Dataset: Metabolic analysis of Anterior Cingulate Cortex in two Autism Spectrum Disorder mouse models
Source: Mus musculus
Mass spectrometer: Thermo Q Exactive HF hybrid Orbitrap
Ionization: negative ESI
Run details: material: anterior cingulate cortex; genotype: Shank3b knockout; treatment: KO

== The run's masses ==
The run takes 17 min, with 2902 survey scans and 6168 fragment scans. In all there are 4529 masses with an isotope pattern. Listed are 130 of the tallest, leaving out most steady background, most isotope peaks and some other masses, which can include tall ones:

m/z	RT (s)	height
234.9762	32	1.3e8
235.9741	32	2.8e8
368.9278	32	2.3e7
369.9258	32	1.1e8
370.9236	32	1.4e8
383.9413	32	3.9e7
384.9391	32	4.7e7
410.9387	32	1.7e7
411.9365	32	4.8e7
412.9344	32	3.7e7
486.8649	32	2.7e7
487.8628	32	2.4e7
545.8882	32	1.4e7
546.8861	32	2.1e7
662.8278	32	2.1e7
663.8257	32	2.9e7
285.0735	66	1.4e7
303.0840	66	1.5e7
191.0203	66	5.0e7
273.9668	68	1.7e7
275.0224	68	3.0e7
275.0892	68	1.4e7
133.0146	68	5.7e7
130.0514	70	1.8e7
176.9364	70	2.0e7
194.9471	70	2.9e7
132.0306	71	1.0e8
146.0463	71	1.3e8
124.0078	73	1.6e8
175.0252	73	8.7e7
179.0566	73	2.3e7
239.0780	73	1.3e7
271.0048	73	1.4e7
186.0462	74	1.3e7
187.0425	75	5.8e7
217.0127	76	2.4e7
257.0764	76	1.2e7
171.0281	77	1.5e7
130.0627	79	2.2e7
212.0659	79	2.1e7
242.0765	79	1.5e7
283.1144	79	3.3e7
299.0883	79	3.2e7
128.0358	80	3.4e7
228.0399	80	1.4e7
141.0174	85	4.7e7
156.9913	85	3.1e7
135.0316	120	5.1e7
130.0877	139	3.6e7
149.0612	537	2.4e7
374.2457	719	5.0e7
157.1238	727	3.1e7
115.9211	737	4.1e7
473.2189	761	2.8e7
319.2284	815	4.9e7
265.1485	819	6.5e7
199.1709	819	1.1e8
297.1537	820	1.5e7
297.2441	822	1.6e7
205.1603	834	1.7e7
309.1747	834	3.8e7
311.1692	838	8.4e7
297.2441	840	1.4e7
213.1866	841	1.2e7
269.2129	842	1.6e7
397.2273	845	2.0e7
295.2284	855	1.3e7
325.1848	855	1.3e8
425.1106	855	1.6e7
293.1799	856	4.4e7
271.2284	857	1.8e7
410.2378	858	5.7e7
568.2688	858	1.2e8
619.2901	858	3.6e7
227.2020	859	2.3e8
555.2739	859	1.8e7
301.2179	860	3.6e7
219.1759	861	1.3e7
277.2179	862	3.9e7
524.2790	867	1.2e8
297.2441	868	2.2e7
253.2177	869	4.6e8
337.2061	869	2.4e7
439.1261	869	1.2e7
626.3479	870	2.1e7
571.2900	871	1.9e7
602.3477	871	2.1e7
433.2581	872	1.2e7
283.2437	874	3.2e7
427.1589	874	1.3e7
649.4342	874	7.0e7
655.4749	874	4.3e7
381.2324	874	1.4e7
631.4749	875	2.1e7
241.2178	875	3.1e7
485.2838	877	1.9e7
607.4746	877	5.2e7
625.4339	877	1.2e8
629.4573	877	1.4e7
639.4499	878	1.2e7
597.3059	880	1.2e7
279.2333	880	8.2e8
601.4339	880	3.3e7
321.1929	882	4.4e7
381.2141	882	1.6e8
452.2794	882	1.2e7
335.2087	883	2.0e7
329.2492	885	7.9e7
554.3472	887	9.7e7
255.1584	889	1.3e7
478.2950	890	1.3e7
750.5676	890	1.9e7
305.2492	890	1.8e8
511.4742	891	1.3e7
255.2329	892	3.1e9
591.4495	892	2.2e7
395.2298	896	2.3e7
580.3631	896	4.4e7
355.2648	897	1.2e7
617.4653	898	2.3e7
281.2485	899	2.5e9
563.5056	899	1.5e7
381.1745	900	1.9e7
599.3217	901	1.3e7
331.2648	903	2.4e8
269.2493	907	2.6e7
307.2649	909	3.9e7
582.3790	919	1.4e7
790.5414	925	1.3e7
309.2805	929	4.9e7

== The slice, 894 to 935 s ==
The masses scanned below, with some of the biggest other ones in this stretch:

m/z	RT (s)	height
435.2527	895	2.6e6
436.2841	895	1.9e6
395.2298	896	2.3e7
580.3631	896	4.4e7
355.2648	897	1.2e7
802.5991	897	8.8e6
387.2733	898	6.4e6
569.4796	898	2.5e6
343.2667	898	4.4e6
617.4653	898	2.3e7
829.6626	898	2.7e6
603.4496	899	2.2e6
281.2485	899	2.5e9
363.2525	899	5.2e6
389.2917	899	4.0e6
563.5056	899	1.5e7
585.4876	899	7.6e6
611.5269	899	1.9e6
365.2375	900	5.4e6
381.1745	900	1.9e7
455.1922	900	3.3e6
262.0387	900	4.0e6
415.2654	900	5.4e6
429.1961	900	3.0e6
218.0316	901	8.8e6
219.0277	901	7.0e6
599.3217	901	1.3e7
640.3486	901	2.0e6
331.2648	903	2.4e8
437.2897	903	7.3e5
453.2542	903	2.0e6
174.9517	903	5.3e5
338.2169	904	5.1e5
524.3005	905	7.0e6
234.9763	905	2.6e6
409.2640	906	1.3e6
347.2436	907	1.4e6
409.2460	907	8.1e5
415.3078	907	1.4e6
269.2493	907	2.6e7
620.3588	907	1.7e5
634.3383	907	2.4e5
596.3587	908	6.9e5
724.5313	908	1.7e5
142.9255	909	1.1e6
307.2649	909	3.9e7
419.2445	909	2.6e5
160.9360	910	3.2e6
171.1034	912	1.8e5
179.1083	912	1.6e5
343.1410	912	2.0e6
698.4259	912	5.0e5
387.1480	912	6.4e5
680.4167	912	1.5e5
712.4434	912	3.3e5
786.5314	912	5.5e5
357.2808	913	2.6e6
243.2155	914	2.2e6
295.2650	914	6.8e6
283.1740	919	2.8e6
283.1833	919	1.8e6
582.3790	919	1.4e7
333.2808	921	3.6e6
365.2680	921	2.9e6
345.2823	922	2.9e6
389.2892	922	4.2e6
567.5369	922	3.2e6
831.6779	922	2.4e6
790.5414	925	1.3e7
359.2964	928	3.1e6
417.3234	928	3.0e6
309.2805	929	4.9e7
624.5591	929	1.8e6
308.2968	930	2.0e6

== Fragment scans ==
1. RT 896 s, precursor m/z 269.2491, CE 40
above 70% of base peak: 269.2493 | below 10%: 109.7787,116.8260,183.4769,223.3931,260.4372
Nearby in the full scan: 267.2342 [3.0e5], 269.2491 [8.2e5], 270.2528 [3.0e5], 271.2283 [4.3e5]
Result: Ion formula probably C17H33O2-. This scan alone may not settle the call.

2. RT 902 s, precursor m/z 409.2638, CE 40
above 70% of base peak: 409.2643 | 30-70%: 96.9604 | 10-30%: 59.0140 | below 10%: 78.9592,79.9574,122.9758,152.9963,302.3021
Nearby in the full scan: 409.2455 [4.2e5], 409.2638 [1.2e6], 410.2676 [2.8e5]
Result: [M-H]- of C20H42O6S; a weak lead is 2-(2-hexadecoxyethoxy)ethyl hydrogen sulfate, CCCCCCCCCCCCCCCCOCCOCCOS(=O)(=O)O or something close to it. Confidence 0.67. Likely class: Organic sulfuric acids and derivatives.
Peak assignments: 59.0140 = C2H3O2-; 96.9604 = HO4S-; 122.9758 = C2H3O4S-; 409.2643 = precursor

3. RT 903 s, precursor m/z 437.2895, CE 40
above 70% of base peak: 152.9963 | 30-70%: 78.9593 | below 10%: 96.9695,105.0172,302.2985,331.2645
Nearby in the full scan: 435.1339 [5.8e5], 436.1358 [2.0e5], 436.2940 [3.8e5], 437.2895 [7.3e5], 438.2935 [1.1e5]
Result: Tentatively the lipid LPE O-16:1 (C21H44NO6P, [M-H]-). What was isolated is the M+1 isotope of that ion. Confidence 0.69.

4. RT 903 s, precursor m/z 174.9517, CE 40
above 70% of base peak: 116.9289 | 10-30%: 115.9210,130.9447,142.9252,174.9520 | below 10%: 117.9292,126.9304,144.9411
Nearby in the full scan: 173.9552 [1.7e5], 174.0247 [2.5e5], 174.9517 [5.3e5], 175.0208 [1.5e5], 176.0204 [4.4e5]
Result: Reads as inorganic or metal-containing ion. Confidence 0.80.

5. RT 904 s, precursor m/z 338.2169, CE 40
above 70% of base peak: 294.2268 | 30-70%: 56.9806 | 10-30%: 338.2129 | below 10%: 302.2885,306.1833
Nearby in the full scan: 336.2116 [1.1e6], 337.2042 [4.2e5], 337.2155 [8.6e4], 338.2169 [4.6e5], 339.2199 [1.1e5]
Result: Mass differences fit CO2 to 294.2268. Formula candidates: C19H32NO2S-, score 0.59. The first would be C19H33NO2S as [M-H]-. Under C19H32NO2S-: peaks explained: 294.2268 C18H32NS-, 56.9806 C2HS-. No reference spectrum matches.

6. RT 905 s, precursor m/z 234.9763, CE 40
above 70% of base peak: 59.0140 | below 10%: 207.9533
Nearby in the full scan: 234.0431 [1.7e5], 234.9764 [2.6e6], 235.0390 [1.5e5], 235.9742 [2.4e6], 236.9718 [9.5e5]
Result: Formula candidates: C6H4ClN2O6-, score 0.12. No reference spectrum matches.

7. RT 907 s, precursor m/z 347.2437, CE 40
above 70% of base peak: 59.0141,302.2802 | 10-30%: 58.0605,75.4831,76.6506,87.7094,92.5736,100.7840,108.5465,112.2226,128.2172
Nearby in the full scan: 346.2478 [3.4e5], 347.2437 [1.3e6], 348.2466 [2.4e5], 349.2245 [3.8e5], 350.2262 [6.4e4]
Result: Ion formula probably C18H35O6-. This scan alone may not settle the call. Some main peaks are unassigned, so the spectrum may be mixed.

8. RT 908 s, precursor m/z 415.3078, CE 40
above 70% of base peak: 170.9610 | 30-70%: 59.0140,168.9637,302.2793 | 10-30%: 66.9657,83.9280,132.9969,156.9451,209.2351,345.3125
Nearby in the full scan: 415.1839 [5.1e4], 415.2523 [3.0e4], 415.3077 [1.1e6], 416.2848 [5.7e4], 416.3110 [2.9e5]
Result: Ion formula probably C23H43O6-. This scan alone may not settle the call. Some main peaks are unassigned, so the spectrum may be mixed.

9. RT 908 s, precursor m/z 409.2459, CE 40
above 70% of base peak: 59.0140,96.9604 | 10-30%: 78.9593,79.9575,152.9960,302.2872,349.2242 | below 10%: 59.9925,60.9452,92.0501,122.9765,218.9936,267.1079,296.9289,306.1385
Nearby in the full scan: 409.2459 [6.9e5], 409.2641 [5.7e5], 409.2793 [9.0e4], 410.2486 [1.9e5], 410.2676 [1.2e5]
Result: No formula scored well. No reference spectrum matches. The spectrum may be mixed.

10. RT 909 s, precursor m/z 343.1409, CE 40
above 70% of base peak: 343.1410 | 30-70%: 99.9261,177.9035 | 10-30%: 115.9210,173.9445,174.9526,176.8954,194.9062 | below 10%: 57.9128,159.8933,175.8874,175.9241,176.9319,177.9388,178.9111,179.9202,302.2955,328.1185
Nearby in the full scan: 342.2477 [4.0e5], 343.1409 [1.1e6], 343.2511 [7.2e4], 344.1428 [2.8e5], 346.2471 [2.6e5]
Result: Reads as metal adduct ion. Confidence 0.76.

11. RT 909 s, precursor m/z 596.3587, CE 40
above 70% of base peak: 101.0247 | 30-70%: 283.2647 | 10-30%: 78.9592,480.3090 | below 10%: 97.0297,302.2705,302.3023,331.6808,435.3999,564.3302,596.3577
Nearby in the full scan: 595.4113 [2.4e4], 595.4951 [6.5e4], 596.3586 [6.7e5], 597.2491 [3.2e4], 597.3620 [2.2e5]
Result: Ion C28H55NO10P-, likely [M-H]- of C28H56NO10P; structure open. Confidence 0.84. Likely class: Glycerophospholipids.
Peak assignments: 78.9592 = O3P-; 97.0297 = C5H5O2-; 101.0247 = C4H5O3-; 283.2647 = C18H35O2-; 302.2705 = C17H36NO3-; 480.3090 = C27H44O7-•; 564.3302 = C27H51NO9P- (loss of CH4O); 596.3577 = precursor
Chance of each structure for C28H56NO10P [M-H]-: CCCCCCCCCCCCCCCCCC(=O)OCC(COP(=O)(O)OCCN)OC(=O)CCC(O)OC (in silico) (0.14); other (0.86)

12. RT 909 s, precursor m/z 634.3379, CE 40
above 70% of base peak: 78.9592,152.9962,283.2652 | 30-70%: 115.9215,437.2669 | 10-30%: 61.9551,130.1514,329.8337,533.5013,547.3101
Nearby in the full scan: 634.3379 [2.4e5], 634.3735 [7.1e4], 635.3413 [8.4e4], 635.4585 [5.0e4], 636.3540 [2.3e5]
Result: Ion formula probably C30H53NO11P-.
Peak assignments: 78.9592 = O3P-; 152.9962 = C3H6O5P-; 283.2652 = C18H35O2-

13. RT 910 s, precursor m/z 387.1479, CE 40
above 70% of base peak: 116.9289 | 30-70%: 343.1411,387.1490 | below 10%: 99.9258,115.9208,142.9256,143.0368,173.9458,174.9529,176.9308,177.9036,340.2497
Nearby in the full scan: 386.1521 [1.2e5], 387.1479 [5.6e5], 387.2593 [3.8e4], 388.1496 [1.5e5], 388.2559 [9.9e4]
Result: Probably not a sample metabolite as such: iron adduct ion, FeC17H31O6-. Confidence 0.52.

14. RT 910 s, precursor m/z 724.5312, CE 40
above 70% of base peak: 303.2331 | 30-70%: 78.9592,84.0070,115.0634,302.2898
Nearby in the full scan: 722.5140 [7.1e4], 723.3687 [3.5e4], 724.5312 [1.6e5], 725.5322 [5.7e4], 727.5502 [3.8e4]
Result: Ion formula probably C41H75NO7P-.
Peak assignments: 78.9592 = O3P-; 303.2331 = C20H31O2-

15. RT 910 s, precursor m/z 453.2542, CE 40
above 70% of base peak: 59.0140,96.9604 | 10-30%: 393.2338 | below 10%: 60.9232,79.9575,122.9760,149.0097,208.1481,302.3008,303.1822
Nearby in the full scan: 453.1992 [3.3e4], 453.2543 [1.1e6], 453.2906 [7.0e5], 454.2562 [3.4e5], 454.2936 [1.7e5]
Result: Mass differences fit C2H4O2 to 393.2338. Formula candidates: C21H41O8S-, score 0.14. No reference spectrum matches.

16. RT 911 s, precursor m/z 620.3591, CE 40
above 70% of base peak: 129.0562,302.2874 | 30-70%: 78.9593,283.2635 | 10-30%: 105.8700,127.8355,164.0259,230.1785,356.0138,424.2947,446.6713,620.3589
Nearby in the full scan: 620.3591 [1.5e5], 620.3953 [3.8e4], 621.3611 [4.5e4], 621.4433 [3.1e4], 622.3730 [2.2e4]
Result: Ion formula probably C30H55NO10P-. This ion alone may not settle the call. Confidence 0.53.
Peak assignments: 78.9593 = O3P-; 129.0562 = C6H9O3-; 302.2874 = C21H36N-; 620.3589 = precursor

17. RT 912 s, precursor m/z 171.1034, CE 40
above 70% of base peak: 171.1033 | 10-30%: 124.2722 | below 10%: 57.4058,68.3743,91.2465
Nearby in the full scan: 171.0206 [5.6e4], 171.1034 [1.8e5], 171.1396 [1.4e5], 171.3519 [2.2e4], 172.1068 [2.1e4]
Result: The ion is C9H15O3-. This scan alone may not settle the call. The spectrum may be mixed.

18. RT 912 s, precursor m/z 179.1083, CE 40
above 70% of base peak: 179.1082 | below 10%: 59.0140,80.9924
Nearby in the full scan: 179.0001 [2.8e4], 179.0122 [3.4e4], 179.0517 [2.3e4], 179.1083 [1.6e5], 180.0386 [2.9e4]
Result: Ion formula probably C11H15O2-. This scan alone may not settle the call. Confidence 0.79.
Peak assignments: 59.0140 = C2H3O2-; 179.1082 = precursor

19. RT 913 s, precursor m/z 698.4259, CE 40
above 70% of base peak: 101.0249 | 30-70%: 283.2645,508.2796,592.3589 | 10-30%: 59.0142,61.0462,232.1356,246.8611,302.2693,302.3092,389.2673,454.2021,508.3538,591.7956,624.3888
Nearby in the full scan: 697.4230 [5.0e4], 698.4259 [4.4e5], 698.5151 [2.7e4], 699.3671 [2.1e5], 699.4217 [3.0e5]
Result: No formula scored well. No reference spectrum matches.

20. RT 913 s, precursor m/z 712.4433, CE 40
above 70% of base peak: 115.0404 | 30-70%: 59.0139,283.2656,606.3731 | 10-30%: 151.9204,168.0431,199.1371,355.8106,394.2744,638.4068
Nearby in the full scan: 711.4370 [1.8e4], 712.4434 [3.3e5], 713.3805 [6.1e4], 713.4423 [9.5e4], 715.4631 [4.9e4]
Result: No formula scored well. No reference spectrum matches.

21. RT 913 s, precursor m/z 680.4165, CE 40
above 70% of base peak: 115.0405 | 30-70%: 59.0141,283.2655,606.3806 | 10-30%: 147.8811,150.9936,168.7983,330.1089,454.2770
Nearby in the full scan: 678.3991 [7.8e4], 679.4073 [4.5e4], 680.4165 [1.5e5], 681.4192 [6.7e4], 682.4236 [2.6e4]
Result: Tentatively the lipid PC 23:1;O (C31H60NO9P, [M+CH3COO]-). This ion alone may not settle the call. Confidence 0.62.
Peak assignments: 59.0141 = C2H3O2-; 115.0405 = C5H7O3-; 283.2655 = C18H35O2-; 606.3806 = C30H57NO9P- (loss of C3H6O2)

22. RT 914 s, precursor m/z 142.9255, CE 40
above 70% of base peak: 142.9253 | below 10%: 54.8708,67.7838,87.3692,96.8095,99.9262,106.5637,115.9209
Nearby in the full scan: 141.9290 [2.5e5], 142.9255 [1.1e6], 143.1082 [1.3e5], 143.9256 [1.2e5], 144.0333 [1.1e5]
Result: Ion formula probably C3BrN2-.

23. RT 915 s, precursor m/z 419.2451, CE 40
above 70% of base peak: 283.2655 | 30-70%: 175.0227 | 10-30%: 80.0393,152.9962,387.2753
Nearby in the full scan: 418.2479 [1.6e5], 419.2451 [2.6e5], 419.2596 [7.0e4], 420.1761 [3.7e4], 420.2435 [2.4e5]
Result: Ion formula probably C24H35O6-.

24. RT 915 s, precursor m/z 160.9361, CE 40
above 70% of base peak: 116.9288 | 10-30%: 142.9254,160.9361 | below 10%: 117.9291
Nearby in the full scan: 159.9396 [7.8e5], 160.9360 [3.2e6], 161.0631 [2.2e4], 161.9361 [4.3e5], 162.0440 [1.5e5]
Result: Reads as inorganic or metal-containing ion. Confidence 0.80.

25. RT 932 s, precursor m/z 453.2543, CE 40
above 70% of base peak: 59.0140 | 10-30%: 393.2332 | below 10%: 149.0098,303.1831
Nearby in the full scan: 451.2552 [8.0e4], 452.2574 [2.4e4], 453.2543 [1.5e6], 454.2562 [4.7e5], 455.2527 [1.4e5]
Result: Mass differences fit C2H4O2 to 393.2332. No formula scored well. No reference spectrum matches.

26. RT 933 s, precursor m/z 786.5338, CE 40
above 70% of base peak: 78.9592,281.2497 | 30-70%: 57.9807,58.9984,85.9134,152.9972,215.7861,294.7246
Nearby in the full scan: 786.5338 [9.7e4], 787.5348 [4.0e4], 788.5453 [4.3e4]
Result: Ion formula probably C42H77NO10P-. Confidence 0.90. Likely class: Glycerophospholipids.
Peak assignments: 78.9592 = O3P-; 152.9972 = C3H6O5P-; 281.2497 = C18H33O2-

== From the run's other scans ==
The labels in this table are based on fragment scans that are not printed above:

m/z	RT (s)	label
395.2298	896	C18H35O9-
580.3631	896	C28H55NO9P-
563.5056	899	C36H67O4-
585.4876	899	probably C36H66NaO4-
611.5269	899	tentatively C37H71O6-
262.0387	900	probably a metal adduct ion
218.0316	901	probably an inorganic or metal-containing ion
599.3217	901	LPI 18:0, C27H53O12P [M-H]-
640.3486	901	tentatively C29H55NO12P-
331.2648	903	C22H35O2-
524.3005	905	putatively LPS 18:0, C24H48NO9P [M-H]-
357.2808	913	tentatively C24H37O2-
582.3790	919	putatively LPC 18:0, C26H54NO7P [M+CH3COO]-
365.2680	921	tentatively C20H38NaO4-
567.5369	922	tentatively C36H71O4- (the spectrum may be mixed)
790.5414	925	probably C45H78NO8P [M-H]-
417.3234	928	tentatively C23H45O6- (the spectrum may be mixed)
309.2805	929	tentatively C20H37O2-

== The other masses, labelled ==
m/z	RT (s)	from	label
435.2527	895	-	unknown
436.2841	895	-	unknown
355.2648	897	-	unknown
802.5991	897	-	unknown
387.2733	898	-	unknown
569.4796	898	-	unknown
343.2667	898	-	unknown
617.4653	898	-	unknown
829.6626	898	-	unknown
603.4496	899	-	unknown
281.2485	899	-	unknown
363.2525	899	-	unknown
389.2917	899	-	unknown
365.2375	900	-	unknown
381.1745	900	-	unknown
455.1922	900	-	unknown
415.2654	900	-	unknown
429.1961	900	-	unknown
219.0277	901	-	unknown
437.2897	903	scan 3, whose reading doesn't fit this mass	unknown
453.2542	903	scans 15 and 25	unknown
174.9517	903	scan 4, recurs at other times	probably an inorganic or metal-containing ion (perhaps background, or a peak's tail)
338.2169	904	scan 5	unknown
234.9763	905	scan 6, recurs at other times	unknown (perhaps background, or a peak's tail)
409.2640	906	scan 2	tentatively 2-(2-hexadecoxyethoxy)ethyl hydrogen sulfate or an isomer, C20H42O6S [M-H]-, usually a lab contaminant
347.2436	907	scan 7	tentatively C18H35O6- (the spectrum may be mixed)
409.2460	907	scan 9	unknown
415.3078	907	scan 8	tentatively C23H43O6- (the spectrum may be mixed)
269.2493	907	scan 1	tentatively C17H33O2-
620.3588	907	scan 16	tentatively C30H55NO10P-
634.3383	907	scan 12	tentatively C30H53NO11P-
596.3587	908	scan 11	probably C28H56NO10P [M-H]-
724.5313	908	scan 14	tentatively C41H75NO7P-
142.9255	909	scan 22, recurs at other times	tentatively C3BrN2- (perhaps background, or a peak's tail)
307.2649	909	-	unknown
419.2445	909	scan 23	tentatively C24H35O6-
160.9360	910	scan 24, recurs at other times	probably an inorganic or metal-containing ion (perhaps background, or a peak's tail)
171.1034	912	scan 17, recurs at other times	probably C9H15O3- (the spectrum may be mixed) (perhaps background, or a peak's tail)
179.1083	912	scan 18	tentatively C11H15O2-
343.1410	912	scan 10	probably a metal adduct ion
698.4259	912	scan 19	unknown
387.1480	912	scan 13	probably an iron adduct ion
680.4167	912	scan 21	tentatively PC 23:1;O, C31H60NO9P [M+CH3COO]-
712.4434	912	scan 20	unknown
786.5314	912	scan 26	tentatively C42H77NO10P-
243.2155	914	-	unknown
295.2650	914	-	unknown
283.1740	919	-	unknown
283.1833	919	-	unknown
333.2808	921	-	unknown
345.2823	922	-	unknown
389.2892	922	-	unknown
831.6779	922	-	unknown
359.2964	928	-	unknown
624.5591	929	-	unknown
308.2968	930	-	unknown